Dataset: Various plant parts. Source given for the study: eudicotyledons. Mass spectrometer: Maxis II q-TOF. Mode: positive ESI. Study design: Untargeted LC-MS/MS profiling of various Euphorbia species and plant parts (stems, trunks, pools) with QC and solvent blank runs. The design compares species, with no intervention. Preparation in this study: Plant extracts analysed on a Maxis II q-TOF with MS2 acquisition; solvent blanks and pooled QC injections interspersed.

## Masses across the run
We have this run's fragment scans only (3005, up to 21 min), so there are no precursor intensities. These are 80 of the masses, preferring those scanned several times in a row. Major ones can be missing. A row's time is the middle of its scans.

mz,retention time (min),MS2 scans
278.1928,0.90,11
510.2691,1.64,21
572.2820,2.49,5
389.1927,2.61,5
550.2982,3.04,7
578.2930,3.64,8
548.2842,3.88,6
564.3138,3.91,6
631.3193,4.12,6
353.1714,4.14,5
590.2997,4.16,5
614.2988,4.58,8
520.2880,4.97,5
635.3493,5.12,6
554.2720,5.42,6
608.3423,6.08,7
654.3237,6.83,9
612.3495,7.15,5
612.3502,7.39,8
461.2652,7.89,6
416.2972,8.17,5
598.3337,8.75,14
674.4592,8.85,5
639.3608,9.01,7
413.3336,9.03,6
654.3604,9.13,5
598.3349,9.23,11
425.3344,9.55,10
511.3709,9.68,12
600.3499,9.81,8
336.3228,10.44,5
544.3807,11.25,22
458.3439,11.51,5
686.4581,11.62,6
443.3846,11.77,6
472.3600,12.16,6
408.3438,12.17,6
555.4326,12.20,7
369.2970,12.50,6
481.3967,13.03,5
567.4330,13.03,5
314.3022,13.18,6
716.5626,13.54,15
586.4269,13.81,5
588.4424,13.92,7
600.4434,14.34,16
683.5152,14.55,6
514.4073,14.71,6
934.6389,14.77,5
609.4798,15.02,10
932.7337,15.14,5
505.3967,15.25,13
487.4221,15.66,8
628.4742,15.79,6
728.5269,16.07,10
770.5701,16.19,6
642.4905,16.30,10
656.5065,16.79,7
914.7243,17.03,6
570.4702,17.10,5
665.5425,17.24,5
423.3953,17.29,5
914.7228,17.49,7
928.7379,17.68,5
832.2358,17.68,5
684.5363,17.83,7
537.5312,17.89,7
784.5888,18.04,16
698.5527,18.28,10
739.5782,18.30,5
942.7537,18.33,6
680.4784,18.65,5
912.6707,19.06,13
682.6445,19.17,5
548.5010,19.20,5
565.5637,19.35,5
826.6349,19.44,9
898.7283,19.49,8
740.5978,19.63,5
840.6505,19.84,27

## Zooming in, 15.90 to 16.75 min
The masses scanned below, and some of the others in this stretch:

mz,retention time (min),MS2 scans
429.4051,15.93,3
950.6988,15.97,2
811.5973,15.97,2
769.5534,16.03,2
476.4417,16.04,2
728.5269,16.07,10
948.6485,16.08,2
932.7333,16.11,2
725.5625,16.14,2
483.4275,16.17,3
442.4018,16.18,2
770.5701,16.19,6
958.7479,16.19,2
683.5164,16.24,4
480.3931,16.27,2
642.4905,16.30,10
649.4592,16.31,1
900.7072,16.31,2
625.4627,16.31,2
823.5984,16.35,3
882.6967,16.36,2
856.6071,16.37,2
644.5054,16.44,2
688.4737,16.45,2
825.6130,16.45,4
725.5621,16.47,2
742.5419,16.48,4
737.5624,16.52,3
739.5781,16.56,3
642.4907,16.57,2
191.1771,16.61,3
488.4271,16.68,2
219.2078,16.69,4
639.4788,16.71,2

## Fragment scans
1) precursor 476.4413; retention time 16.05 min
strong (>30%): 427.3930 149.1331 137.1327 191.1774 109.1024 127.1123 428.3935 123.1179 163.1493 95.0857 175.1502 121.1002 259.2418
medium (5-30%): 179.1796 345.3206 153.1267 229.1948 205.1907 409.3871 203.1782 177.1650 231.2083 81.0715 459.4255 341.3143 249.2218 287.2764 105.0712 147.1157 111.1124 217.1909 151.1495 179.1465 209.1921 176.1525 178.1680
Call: Candidate ion formulas, none certain: C31H58NO2+ 0.16. Fragments with one fitting formula: 163.1493 C12H19+, 151.1495 C11H19+, 149.1331 C11H17+, 137.1327 C10H17+, 123.1179 C9H15+, 109.1024 C8H13+, 81.0715 C6H9+.

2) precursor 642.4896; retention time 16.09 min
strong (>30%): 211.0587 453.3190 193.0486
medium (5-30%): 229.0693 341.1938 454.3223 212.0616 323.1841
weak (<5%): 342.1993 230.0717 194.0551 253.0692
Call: Ion C36H68NO8+, likely [M+NH4]+ of C36H64O8; structure open. Confidence 0.88.
Peak assignments: 453.3190 = C26H45O6+; 341.1938 = C18H29O6+; 323.1841 = C18H27O5+; 229.0693 = C10H13O6+; 211.0587 = C10H11O5+; 193.0486 = C10H9O4+

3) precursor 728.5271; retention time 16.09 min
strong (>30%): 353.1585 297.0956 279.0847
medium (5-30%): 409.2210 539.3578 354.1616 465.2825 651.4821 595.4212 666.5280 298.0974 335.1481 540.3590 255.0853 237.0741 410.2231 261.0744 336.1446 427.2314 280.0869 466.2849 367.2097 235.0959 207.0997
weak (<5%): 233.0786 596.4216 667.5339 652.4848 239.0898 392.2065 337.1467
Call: Candidate ion formulas, none certain: C40H75NO8P+ 0.12.

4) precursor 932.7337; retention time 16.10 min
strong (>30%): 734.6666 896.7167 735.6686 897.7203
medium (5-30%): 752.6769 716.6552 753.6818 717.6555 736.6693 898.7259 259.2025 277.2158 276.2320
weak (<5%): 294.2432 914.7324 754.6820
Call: Mass differences fit 2 H2O to 896.7167, C6H12O6 to 752.6769.

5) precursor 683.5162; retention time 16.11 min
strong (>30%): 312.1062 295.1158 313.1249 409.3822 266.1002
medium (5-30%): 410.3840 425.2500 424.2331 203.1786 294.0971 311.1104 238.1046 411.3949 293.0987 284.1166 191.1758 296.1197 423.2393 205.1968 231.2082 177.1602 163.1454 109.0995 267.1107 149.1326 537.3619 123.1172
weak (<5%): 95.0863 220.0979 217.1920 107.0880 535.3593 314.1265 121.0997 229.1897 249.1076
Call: Tentative composition C38H71N2O8+. Another ion of the same compound would help confirm this. Confidence 0.74.
Peak assignments: 425.2500 = C23H37O7+; 409.3822 = C25H49N2O2+; 312.1062 = C14H18NO7+; 311.1104 = C15H19O7+; 294.0971 = C14H16NO6+; 267.1107 = C16H15N2O2+; 266.1002 = C13H16NO5+; 220.0979 = C12H14NO3+; 205.1968 = C15H25+; 203.1786 = C15H23+; 191.1758 = C9H23N2O2+; 177.1602 = C8H21N2O2+; 163.1454 = C7H19N2O2+; 149.1326 = C11H17+; 123.1172 = C9H15+; 109.0995 = C8H13+; 95.0863 = C7H11+

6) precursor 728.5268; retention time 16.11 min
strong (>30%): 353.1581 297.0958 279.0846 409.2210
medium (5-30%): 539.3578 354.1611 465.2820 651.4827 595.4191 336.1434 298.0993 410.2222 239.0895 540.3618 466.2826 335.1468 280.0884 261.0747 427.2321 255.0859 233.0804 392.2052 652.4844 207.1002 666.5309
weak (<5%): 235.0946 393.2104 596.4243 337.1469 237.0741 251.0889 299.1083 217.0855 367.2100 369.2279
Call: Candidate ion formulas, none certain: C40H75NO8P+ 0.12.

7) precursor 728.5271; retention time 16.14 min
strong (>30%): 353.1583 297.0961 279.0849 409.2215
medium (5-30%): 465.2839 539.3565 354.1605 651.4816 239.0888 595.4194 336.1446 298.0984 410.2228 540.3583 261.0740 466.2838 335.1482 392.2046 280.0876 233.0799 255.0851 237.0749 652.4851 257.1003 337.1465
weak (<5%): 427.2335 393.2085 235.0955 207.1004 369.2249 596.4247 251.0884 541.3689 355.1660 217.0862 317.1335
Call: Candidate ion formulas, none certain: C40H75NO8P+ 0.11.

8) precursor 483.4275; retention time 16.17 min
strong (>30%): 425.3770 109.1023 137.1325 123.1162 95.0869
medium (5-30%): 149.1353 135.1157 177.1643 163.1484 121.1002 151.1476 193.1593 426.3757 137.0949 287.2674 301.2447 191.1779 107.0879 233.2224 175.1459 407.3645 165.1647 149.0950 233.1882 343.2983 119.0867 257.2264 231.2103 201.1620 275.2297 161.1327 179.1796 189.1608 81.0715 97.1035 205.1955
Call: Tentative composition C32H55N2O+. Another ion of the same compound would help confirm this. Confidence 0.61.
Peak assignments: 426.3757 = C29H48NO+ loss of C3H7N; 425.3770 = C30H49O+ loss of C2H6N2; 407.3645 = C30H47+ loss of C2H8N2O; 343.2983 = C24H39O+; 257.2264 = C19H29+; 233.1882 = C16H25O+; 231.2103 = C17H27+; 205.1955 = C15H25+; 201.1620 = C15H21+; 193.1593 = C13H21O+; 191.1779 = C14H23+; 179.1796 = C13H23+; 177.1643 = C13H21+; 175.1459 = C13H19+; 165.1647 = C12H21+; 163.1484 = C12H19+; 161.1327 = C12H17+; 151.1476 = C11H19+; 149.0950 = C10H13O+; 137.1325 = C10H17+; 137.0949 = C9H13O+; 135.1157 = C10H15+; 123.1162 = C9H15+; 121.1002 = C9H13+; 119.0867 = C9H11+; 109.1023 = C8H13+; 95.0869 = C7H11+; 81.0715 = C6H9+

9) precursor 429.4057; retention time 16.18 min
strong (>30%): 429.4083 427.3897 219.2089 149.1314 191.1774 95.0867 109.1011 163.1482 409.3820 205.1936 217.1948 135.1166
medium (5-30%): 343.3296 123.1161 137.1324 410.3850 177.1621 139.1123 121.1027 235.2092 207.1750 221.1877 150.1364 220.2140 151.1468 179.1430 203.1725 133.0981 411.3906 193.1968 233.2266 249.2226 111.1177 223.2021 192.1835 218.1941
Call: Ion C30H53O+, likely [M+H]+ of C30H52O; structure open. Confidence 0.93.
Peak assignments: 429.4083 = C30H53O+ precursor; 249.2226 = C17H29O+; 233.2266 = C17H29+; 221.1877 = C15H25O+; 219.2089 = C16H27+; 217.1948 = C16H25+; 207.1750 = C14H23O+; 205.1936 = C15H25+; 193.1968 = C14H25+; 191.1774 = C14H23+; 179.1430 = C12H19O+; 177.1621 = C13H21+; 163.1482 = C12H19+; 151.1468 = C11H19+; 149.1314 = C11H17+; 139.1123 = C9H15O+; 137.1324 = C10H17+; 135.1166 = C10H15+; 123.1161 = C9H15+; 121.1027 = C9H13+; 111.1177 = C8H15+; 109.1011 = C8H13+; 95.0867 = C7H11+
Possible structures for C30H52O [M+H]+ (probability): Diplopterol, CC(C)(O)C1CCC2(C)C1CCC1(C)C2CCC2C3(C)CCCC(C)(C)C3CCC21C 0.05; Epifriedelanol, CC1C(O)CCC2C1(C)CCC1C2(C)CCC2(C)C3CC(C)(C)CCC3(C)CCC12C 0.05; CC1CCC2(C)CCC3(C)C(CCC4C5(C)C(O)CCC(C)(C)C5CCC43C)C2C1C 0.04; moretan-29-ol, CC(CO)C1CCC2(C)C1CCC1(C)C2CCC2C3(C)CCCC(C)(C)C3CCC21C 0.04; Tetrahymanol, CC1(C)CCCC2(C)C1CCC1(C)C2CCC2C3(C)CCC(O)C(C)(C)C3CCC21C 0.03; other 0.79

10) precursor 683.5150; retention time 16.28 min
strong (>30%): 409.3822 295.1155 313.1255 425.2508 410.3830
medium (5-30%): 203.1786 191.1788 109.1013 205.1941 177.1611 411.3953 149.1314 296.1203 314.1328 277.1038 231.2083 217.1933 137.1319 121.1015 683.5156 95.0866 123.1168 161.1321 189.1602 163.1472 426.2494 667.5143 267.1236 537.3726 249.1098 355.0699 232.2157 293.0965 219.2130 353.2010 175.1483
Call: Tentative composition C38H71N2O8+. Another ion of the same compound would help confirm this. Confidence 0.52.
Peak assignments: 683.5156 = C38H71N2O8+ precursor; 537.3726 = C31H53O7+; 426.2494 = C22H36NO7+; 425.2508 = C23H37O7+; 409.3822 = C25H49N2O2+; 313.1255 = C15H21O7+; 267.1236 = C14H19O5+; 217.1933 = C16H25+; 205.1941 = C15H25+; 203.1786 = C15H23+; 191.1788 = C14H23+; 189.1602 = C9H21N2O2+; 177.1611 = C8H21N2O2+; 175.1483 = C13H19+; 163.1472 = C12H19+; 161.1321 = C12H17+; 149.1314 = C11H17+; 137.1319 = C10H17+; 123.1168 = C9H15+; 121.1015 = C9H13+; 109.1013 = C8H13+; 95.0866 = C7H11+

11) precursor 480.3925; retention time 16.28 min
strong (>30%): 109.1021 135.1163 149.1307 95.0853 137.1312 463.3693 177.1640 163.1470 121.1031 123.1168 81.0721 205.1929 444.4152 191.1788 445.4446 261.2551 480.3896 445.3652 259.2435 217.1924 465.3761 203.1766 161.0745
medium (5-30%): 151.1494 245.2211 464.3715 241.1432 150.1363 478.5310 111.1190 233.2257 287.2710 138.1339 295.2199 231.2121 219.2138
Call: Mass differences fit NH3 to 463.3693, HCl to 444.4152. Fragments with one fitting formula: 151.1494 C11H19+, 109.1021 C8H13+.

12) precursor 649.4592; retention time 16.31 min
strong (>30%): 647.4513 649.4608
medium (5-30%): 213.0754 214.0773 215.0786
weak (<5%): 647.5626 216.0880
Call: Tentative composition C36H66NaO8+. Another ion of the same compound would help confirm this.

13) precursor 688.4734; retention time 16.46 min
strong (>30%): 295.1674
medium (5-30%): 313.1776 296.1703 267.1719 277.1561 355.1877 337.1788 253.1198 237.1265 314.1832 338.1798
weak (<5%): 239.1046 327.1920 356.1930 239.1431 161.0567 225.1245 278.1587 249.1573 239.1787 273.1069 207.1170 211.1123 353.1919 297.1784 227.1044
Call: Ion C40H66NO8+, likely [M+NH4]+ of C40H62O8; structure open. Confidence 0.78.
Peak assignments: 355.1877 = C22H27O4+; 337.1788 = C22H25O3+; 327.1920 = C21H27O3+; 313.1776 = C20H25O3+; 295.1674 = C20H23O2+; 277.1561 = C20H21O+; 267.1719 = C19H23O+; 253.1198 = C17H17O2+; 239.1431 = C17H19O+; 239.1046 = C16H15O2+; 237.1265 = C17H17O+; 225.1245 = C16H17O+

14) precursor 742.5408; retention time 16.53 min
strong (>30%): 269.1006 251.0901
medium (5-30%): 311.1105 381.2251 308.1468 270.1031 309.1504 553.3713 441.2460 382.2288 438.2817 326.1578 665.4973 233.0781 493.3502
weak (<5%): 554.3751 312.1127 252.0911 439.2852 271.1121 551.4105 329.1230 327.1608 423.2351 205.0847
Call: Tentative composition C41H77NO8P+. A better scan would help confirm this.

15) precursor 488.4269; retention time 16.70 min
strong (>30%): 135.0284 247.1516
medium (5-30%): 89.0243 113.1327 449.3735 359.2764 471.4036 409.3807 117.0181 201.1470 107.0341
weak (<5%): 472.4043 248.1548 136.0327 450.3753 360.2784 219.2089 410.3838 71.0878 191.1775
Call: Ion C28H58NO5+, likely [M+NH4]+ of C28H54O5; structure open. A better scan would help confirm this. Confidence 0.90.
Peak assignments: 471.4036 = C28H55O5+ loss of NH3; 359.2764 = C20H39O5+; 247.1516 = C12H23O5+; 201.1470 = C11H21O3+; 135.0284 = C4H7O5+; 117.0181 = C4H5O4+; 113.1327 = C8H17+; 107.0341 = C3H7O4+; 89.0243 = C3H5O3+

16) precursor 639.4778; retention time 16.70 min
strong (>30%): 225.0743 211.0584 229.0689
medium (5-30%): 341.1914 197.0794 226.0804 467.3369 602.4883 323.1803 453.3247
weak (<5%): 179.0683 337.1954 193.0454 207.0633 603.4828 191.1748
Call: Tentative composition C37H67O8+. Another ion of the same compound would help confirm this. Confidence 0.63.
Peak assignments: 467.3369 = C27H47O6+; 453.3247 = C26H45O6+; 229.0689 = C10H13O6+; 225.0743 = C11H13O5+; 211.0584 = C10H11O5+; 197.0794 = C10H13O4+; 179.0683 = C10H11O3+

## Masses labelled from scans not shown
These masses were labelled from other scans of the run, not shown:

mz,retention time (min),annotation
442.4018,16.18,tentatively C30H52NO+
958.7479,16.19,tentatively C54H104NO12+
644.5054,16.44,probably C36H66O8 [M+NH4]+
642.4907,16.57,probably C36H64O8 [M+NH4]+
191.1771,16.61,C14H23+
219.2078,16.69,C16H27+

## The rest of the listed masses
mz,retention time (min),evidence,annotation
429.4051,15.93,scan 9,probably C30H52O [M+H]+
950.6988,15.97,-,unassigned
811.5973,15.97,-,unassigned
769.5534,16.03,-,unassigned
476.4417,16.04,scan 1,unassigned
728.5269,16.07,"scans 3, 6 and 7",unassigned
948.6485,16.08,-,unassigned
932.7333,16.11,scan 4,unassigned
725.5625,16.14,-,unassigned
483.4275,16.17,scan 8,tentatively C32H55N2O+
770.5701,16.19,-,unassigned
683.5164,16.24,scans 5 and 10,tentatively C38H71N2O8+
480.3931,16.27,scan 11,unassigned
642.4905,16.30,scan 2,probably C36H64O8 [M+NH4]+
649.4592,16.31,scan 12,tentatively C36H66NaO8+
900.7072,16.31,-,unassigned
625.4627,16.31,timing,probably [M+H]+ of the molecule that gives 642.4905 (C36H64O8)
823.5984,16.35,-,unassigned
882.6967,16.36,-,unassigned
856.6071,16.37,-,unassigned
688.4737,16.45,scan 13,probably C40H62O8 [M+NH4]+
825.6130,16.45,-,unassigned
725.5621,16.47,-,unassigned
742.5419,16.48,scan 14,tentatively C41H77NO8P+
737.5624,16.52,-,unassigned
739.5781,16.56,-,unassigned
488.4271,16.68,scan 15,probably C28H54O5 [M+NH4]+
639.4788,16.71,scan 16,tentatively C37H67O8+

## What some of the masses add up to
- At 16.30 min, 2 masses probably come from one molecule, C36H64O8: 642.4905 [M+NH4]+ and 625.4627 [M+H]+.